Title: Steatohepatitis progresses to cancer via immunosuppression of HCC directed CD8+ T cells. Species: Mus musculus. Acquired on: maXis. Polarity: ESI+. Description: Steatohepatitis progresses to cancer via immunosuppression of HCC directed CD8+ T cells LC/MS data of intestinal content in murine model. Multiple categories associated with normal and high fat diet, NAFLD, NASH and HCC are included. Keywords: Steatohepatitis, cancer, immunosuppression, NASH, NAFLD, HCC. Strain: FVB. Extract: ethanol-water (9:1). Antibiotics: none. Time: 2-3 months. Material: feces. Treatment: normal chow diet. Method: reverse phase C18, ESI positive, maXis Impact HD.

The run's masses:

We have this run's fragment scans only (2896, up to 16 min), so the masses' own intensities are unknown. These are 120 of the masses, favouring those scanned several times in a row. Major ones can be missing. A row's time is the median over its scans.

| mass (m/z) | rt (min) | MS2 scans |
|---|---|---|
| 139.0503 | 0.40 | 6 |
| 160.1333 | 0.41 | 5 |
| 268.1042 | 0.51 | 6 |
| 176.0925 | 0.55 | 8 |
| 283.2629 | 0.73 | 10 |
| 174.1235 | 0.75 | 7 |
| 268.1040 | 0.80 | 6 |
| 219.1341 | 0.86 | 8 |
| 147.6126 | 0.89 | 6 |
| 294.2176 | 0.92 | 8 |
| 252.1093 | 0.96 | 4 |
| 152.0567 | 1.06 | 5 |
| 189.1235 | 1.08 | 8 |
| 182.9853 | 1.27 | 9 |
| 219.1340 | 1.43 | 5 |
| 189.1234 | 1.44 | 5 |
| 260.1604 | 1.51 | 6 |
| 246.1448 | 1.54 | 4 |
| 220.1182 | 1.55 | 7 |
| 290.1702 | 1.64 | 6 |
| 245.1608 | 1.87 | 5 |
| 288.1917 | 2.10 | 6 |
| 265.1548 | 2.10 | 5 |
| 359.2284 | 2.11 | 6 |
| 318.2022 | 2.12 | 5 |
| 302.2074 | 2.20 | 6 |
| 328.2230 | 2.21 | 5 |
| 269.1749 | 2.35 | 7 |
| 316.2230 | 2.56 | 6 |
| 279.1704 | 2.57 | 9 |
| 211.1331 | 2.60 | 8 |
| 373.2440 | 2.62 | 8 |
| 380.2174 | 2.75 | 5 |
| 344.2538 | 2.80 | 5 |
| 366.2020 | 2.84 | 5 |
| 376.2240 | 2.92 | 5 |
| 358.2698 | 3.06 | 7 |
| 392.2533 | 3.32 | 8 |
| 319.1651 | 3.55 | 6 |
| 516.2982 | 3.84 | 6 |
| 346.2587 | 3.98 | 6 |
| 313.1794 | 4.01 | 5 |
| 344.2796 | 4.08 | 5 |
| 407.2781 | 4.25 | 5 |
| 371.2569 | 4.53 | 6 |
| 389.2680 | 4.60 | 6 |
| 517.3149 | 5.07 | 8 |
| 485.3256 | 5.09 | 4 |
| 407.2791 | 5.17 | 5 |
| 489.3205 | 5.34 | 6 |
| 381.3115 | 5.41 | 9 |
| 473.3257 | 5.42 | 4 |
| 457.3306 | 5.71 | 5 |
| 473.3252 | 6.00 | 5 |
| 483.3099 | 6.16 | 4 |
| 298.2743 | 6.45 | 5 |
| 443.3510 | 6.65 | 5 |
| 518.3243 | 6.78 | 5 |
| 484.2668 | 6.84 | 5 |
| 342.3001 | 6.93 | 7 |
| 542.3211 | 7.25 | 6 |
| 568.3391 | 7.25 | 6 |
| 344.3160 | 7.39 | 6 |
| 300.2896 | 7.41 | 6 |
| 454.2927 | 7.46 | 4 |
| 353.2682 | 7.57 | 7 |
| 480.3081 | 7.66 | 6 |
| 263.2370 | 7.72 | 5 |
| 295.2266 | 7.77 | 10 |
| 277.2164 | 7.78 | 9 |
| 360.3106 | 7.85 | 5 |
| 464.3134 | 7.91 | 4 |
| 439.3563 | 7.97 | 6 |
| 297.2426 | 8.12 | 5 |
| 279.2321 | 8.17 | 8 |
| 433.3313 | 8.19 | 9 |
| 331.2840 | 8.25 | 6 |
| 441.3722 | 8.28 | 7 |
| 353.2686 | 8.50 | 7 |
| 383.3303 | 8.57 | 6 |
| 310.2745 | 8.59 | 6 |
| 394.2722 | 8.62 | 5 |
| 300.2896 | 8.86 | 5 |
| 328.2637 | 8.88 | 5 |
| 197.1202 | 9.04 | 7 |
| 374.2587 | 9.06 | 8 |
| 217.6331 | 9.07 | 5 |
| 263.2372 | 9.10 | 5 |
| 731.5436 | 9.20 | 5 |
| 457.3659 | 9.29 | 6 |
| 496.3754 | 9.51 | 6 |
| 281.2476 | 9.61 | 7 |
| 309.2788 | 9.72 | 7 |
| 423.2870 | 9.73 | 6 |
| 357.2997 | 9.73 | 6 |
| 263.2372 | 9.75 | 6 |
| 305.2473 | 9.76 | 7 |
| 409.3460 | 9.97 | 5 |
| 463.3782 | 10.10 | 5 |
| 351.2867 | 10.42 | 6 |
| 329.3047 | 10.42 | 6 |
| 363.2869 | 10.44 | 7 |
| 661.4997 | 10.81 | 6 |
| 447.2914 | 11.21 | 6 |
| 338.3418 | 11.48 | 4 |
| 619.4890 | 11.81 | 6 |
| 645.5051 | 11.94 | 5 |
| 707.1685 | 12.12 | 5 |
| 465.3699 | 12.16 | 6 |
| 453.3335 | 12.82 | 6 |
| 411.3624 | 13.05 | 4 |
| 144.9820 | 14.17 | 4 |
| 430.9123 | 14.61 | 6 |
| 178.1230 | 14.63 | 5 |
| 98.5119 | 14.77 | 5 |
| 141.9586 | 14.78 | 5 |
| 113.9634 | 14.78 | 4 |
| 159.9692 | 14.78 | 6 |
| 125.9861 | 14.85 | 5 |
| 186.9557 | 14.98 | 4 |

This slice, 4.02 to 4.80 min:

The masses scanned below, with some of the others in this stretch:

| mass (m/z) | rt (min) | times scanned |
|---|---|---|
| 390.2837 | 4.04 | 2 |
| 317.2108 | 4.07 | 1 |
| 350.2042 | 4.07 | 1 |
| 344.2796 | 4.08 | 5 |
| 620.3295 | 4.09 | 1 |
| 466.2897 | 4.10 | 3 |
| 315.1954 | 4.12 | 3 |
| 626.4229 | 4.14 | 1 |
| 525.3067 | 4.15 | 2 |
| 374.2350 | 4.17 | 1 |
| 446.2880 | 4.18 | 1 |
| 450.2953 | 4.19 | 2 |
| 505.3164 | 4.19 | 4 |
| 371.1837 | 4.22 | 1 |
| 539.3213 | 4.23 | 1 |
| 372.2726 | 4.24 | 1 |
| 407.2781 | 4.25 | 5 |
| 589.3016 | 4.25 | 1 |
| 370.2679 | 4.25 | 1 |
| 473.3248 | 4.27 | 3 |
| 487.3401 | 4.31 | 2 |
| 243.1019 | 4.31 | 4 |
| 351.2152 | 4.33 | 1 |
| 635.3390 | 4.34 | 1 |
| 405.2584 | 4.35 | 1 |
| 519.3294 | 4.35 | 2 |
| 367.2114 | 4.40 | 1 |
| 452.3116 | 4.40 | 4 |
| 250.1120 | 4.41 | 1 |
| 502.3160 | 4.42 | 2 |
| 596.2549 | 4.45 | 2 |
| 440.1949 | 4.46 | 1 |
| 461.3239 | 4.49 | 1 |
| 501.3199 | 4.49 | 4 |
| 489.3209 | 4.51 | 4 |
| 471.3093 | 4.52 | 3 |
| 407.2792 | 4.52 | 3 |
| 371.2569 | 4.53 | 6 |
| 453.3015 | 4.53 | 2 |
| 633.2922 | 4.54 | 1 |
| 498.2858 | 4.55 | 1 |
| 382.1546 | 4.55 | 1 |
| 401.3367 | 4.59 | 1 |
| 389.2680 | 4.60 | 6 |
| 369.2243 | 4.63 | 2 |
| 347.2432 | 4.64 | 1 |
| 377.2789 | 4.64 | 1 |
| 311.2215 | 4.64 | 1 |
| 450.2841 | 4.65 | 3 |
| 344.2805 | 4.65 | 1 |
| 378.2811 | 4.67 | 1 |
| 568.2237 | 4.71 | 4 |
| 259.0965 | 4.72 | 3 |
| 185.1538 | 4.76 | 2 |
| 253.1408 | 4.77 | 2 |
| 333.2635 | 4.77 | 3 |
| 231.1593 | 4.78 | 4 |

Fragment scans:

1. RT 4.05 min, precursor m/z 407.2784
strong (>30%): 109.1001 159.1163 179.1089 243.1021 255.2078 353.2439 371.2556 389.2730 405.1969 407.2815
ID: Best ion formula, uncertain: C24H39O5+. Much of the strong signal is not assigned to this ion.

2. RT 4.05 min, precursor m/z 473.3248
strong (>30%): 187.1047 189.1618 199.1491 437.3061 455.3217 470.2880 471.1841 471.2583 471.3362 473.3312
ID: Best ion formula, uncertain: C29H45O5+. Much of the strong signal is not assigned to this ion.

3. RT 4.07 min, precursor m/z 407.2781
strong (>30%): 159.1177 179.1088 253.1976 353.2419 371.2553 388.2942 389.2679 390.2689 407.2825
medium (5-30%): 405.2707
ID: Losses from the precursor: H2O to 389.2679. Low-mass fragments fit 159.1177 C12H15+.

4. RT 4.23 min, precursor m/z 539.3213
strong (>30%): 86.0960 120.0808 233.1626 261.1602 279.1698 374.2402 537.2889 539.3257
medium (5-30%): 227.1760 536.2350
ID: Best ion formula, uncertain: C30H43N4O5+. Estimated probability 0.79.
Chance of each structure for C30H42N4O5 [M+H]+: 7% CC(C)CC(N)C(=O)NC(CC(C)C)C(=O)NC(Cc1ccccc1)C(=O)NC(Cc1ccccc1)C(=O)O; 3% CCCCC(NC(=O)C(CCCC)NC(=O)C(Cc1ccccc1)NC(=O)C(N)Cc1ccccc1)C(=O)O; 90% none of these
Assigned peaks: m/z 86.0960 C5H12N+; m/z 120.0808 C8H10N+; m/z 227.1760 C12H23N2O2+; m/z 261.1602 C15H21N2O2+; m/z 279.1698 C15H23N2O3+; m/z 539.3257 C30H43N4O5+ precursor

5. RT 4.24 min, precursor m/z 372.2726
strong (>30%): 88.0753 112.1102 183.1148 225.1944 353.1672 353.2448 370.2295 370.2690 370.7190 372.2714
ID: Low-mass fragments fit 88.0753 C4H10NO+.

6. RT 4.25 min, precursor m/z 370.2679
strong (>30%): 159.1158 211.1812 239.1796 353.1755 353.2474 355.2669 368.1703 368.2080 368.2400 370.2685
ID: No confident match or formula.

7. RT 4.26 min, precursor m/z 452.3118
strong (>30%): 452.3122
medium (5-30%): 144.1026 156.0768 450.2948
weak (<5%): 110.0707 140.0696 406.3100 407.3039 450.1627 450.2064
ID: Best ion formula, uncertain: C24H42N3O5+. A better scan would help confirm this.

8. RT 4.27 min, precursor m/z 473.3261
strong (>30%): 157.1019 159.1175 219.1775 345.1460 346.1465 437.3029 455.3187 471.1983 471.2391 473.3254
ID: Best ion formula, uncertain: C29H45O5+. Much of the strong signal is not assigned to this ion.

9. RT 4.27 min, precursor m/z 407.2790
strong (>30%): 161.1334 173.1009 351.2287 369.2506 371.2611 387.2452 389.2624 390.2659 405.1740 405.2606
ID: Best ion formula, uncertain: C24H39O5+. Much of the strong signal is not assigned to this ion.

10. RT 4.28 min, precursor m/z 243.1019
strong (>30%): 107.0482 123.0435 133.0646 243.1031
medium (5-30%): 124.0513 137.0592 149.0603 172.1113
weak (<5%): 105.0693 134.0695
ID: [M+H]+, C15H14O3, Oc1ccc(C2COc3cc(O)ccc3C2)cc1, Equol [level 2] Stereochemistry is not determined. Class: Phenylpropanoids and polyketides / Isoflavonoids.
Assigned peaks: m/z 105.0693 C8H9+; m/z 107.0482 C7H7O+ hydroxybenzyl; m/z 123.0435 C7H7O2+; m/z 133.0646 C9H9O+; m/z 137.0592 C8H9O2+; m/z 149.0603 C9H9O2+; m/z 243.1031 C15H15O3+ precursor

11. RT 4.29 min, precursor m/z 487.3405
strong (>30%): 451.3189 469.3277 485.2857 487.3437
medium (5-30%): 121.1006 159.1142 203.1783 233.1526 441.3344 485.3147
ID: Losses from the precursor: 2 H2O to 451.3189, CH2O2 to 441.3344. Low-mass fragments fit 121.1006 C9H13+.

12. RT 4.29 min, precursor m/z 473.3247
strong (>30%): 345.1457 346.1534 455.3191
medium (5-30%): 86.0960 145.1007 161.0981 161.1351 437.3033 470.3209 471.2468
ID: Losses from the precursor: 2 H2O to 437.3033. Low-mass fragments fit 145.1007 C11H13+, 86.0960 C5H12N+. Commonly read as 86.0960 (leucine or isoleucine immonium), though other structures fit.

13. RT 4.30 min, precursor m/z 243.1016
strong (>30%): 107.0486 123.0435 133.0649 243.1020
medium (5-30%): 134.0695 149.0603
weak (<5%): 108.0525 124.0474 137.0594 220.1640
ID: [M+H]+, C15H14O3, Oc1ccc(C2COc3cc(O)ccc3C2)cc1, Equol [level 2] Stereochemistry is not determined. Compound class: Isoflavonoids.
Assigned peaks: m/z 107.0486 C7H7O+ hydroxybenzyl; m/z 123.0435 C7H7O2+; m/z 133.0649 C9H9O+; m/z 137.0594 C8H9O2+; m/z 149.0603 C9H9O2+; m/z 243.1020 C15H15O3+ precursor

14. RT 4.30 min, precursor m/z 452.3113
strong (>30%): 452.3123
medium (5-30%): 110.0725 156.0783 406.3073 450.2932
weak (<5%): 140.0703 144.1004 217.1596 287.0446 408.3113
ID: Best ion formula, uncertain: C24H42N3O5+. Estimated probability 0.59.
Assigned peaks: m/z 140.0703 C7H10NO2+; m/z 217.1596 C15H21O+; m/z 406.3073 C23H40N3O3+; m/z 452.3123 C24H42N3O5+ precursor

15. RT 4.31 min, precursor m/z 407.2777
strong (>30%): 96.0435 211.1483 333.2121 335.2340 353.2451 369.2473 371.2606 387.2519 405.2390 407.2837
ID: The ion is C24H39O5+. A better scan would help confirm this. Much of the strong signal is not assigned to this ion.

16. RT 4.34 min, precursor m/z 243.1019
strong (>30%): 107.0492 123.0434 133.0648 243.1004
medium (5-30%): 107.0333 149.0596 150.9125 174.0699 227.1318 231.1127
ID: C15H15O3+; most likely C15H14O3 as [M+H]+. No structure assigned. A better scan would help confirm this. Estimated probability 0.78.
Chance of each structure for C15H14O3 [M+H]+: 24% Equol, Oc1ccc(C2COc3cc(O)ccc3C2)cc1; 13% 3-(3-hydroxyphenyl)-3,4-dihydro-2H-1-benzopyran-7-ol, Oc1cccc(C2COc3cc(O)ccc3C2)c1; 4% 4-(4-hydroxyphenyl)-3,4-dihydro-2H-chromen-7-ol, Oc1ccc(C2CCOc3cc(O)ccc32)cc1; 59% none of these
Assigned peaks: m/z 107.0492 C7H7O+; m/z 123.0434 C7H7O2+; m/z 133.0648 C9H9O+; m/z 149.0596 C9H9O2+; m/z 243.1004 C15H15O3+ precursor

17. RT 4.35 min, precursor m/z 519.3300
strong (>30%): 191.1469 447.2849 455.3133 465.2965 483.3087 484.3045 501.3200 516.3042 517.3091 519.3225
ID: Losses from the precursor: H2O to 501.3200, 2 H2O to 483.3087, 3 H2O to 465.2965, CH2O2 + H2O to 455.3133.

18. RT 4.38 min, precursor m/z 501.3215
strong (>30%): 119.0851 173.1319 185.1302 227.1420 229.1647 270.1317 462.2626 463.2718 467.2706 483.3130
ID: Best ion formula, uncertain: C30H45O6+. Much of the strong signal is not assigned to this ion.

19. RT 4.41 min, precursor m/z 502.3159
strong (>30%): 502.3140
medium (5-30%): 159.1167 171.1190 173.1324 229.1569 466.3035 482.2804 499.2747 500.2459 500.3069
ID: Best ion formula, uncertain: C29H44NO6+.

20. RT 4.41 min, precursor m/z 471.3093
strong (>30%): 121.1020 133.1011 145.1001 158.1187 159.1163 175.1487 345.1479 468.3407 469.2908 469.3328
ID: Low-mass fragments fit 159.1163 C12H15+, 133.1011 C10H13+, 121.1020 C9H13+.

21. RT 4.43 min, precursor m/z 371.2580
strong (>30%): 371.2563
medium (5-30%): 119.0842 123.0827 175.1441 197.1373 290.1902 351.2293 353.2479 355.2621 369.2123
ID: The ion is C24H35O3+.

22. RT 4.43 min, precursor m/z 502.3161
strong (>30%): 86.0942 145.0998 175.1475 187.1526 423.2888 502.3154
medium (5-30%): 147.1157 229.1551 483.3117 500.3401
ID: Best ion formula, uncertain: C29H44NO6+.

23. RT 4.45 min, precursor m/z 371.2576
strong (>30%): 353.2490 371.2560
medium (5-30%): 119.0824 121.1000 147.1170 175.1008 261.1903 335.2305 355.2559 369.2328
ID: Low-mass fragments fit 147.1170 C11H15+.

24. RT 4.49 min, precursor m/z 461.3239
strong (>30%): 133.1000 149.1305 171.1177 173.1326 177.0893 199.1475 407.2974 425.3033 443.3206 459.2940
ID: Losses from the precursor: 2 H2O to 425.3033. Low-mass fragments fit 173.1326 C13H17+, 171.1177 C13H15+.

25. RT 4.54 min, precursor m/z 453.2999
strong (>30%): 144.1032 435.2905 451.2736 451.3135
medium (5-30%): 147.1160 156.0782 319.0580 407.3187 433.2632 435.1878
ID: Best ion formula, uncertain: C29H41O4+.

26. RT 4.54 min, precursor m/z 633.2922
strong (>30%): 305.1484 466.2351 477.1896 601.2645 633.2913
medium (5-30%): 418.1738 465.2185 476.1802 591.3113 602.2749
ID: Losses from the precursor: CH4O to 601.2645.

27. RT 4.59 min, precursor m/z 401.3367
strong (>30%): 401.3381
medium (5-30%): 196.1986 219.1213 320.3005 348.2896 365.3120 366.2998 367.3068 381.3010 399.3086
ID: The ion is C22H45N2O4+. A better scan would help confirm this.

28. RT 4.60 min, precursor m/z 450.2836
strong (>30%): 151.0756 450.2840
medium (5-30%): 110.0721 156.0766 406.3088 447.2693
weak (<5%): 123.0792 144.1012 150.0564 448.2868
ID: Best ion formula, uncertain: C25H40NO6+. A better scan would help confirm this. Estimated probability 0.73.
Assigned peaks: m/z 144.1012 C7H14NO2+; m/z 151.0756 C9H11O2+; m/z 450.2840 C25H40NO6+ precursor

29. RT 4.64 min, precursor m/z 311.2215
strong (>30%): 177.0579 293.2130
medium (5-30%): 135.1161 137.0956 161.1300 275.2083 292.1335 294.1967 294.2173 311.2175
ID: Low-mass fragments fit 135.1161 C10H15+.

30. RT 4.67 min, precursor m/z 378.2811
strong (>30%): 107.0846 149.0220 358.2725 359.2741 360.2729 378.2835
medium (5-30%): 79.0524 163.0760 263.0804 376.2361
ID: Low-mass fragments fit 107.0846 C8H11+.

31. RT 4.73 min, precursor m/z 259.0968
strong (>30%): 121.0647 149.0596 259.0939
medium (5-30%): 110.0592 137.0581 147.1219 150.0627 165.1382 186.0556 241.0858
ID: Losses from the precursor: H2O to 241.0858.

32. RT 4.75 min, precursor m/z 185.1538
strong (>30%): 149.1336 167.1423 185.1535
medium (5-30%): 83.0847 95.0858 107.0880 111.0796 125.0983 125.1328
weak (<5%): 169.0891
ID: Likely delta-Undecalactone, CCCCCCC1CCCC(=O)O1 or a close isomer (C11H20O2, [M+H]+). Estimated probability 0.84. Likely class: Lactones. A better scan would help confirm this.
Chance of each structure for C11H20O2 [M+H]+: 35% delta-Undecalactone, CCCCCCC1CCCC(=O)O1; 6% CCCCCCC1(C)CCC(=O)O1; 59% none of these
Assigned peaks: m/z 83.0847 C6H11+; m/z 95.0858 C7H11+; m/z 111.0796 C7H11O+; m/z 125.1328 C9H17+; m/z 167.1423 C11H19O+; m/z 185.1535 C11H21O2+ precursor

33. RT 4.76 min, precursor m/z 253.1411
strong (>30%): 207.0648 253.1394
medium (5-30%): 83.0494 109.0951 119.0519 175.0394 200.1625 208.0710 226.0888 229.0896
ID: The ion is C12H22NaO4+. This ion alone may not settle the call.

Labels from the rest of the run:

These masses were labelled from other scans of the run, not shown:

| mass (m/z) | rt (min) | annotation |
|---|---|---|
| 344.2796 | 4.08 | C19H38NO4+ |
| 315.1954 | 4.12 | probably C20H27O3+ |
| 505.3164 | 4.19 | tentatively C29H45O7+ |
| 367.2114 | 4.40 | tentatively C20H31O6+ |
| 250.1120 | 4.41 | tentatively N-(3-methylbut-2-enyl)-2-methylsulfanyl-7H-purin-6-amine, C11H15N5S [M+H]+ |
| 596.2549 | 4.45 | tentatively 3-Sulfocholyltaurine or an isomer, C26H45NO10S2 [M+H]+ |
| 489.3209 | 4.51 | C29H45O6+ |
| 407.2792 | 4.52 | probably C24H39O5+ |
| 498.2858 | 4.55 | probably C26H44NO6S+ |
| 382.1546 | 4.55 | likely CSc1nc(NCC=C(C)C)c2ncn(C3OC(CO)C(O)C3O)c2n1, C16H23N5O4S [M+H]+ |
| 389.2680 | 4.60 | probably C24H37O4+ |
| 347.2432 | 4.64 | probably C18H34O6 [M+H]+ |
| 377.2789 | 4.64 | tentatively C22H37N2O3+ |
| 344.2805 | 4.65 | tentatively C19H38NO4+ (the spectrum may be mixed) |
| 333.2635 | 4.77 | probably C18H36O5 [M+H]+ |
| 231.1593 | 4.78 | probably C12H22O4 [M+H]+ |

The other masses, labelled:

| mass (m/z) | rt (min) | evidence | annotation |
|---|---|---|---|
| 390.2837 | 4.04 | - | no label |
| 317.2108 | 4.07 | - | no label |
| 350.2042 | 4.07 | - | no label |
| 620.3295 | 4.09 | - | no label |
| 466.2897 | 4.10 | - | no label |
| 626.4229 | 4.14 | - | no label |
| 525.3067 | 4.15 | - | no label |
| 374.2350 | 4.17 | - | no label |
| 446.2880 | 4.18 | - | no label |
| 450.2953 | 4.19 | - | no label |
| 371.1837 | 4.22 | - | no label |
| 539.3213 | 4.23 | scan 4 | tentatively C30H43N4O5+ |
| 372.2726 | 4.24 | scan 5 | no label |
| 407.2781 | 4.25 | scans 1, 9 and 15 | tentatively C24H39O5+ (the spectrum may be mixed) |
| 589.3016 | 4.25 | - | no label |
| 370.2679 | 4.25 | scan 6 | no label |
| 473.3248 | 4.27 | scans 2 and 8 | tentatively C29H45O5+ (the spectrum may be mixed) |
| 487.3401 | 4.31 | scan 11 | no label |
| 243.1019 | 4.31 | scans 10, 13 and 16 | putatively Equol, C15H14O3 [M+H]+ |
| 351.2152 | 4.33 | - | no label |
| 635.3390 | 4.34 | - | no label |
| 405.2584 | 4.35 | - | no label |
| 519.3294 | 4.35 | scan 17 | no label |
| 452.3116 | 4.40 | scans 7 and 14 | tentatively C24H42N3O5+ |
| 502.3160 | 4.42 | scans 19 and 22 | tentatively C29H44NO6+ |
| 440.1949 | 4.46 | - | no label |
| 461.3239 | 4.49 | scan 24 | no label |
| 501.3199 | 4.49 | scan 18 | tentatively C30H45O6+ (the spectrum may be mixed) |
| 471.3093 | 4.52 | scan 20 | no label |
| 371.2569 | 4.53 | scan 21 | probably C24H35O3+ |
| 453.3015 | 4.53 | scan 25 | tentatively C29H41O4+ |
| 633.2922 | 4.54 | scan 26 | no label |
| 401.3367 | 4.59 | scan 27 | probably C22H45N2O4+ |
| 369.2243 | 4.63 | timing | probably [M+Na]+ of the molecule that gives 347.2432 (C18H34O6) |
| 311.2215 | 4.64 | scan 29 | no label |
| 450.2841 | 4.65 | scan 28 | tentatively C25H40NO6+ |
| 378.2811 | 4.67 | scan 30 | no label |
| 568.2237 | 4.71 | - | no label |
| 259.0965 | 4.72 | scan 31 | no label |
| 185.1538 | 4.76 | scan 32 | likely delta-Undecalactone or an isomer, C11H20O2 [M+H]+ |
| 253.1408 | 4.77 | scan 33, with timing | probably [M+Na]+ of the molecule that gives 231.1593 (C12H22O4) |

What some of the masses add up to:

- At 4.64 min, 2 masses probably come from one molecule, C18H34O6: 347.2432 [M+H]+ and 369.2243 [M+Na]+.
- At 4.78 min, 2 masses probably come from one molecule, C12H22O4: 231.1593 [M+H]+ and 253.1408 [M+Na]+.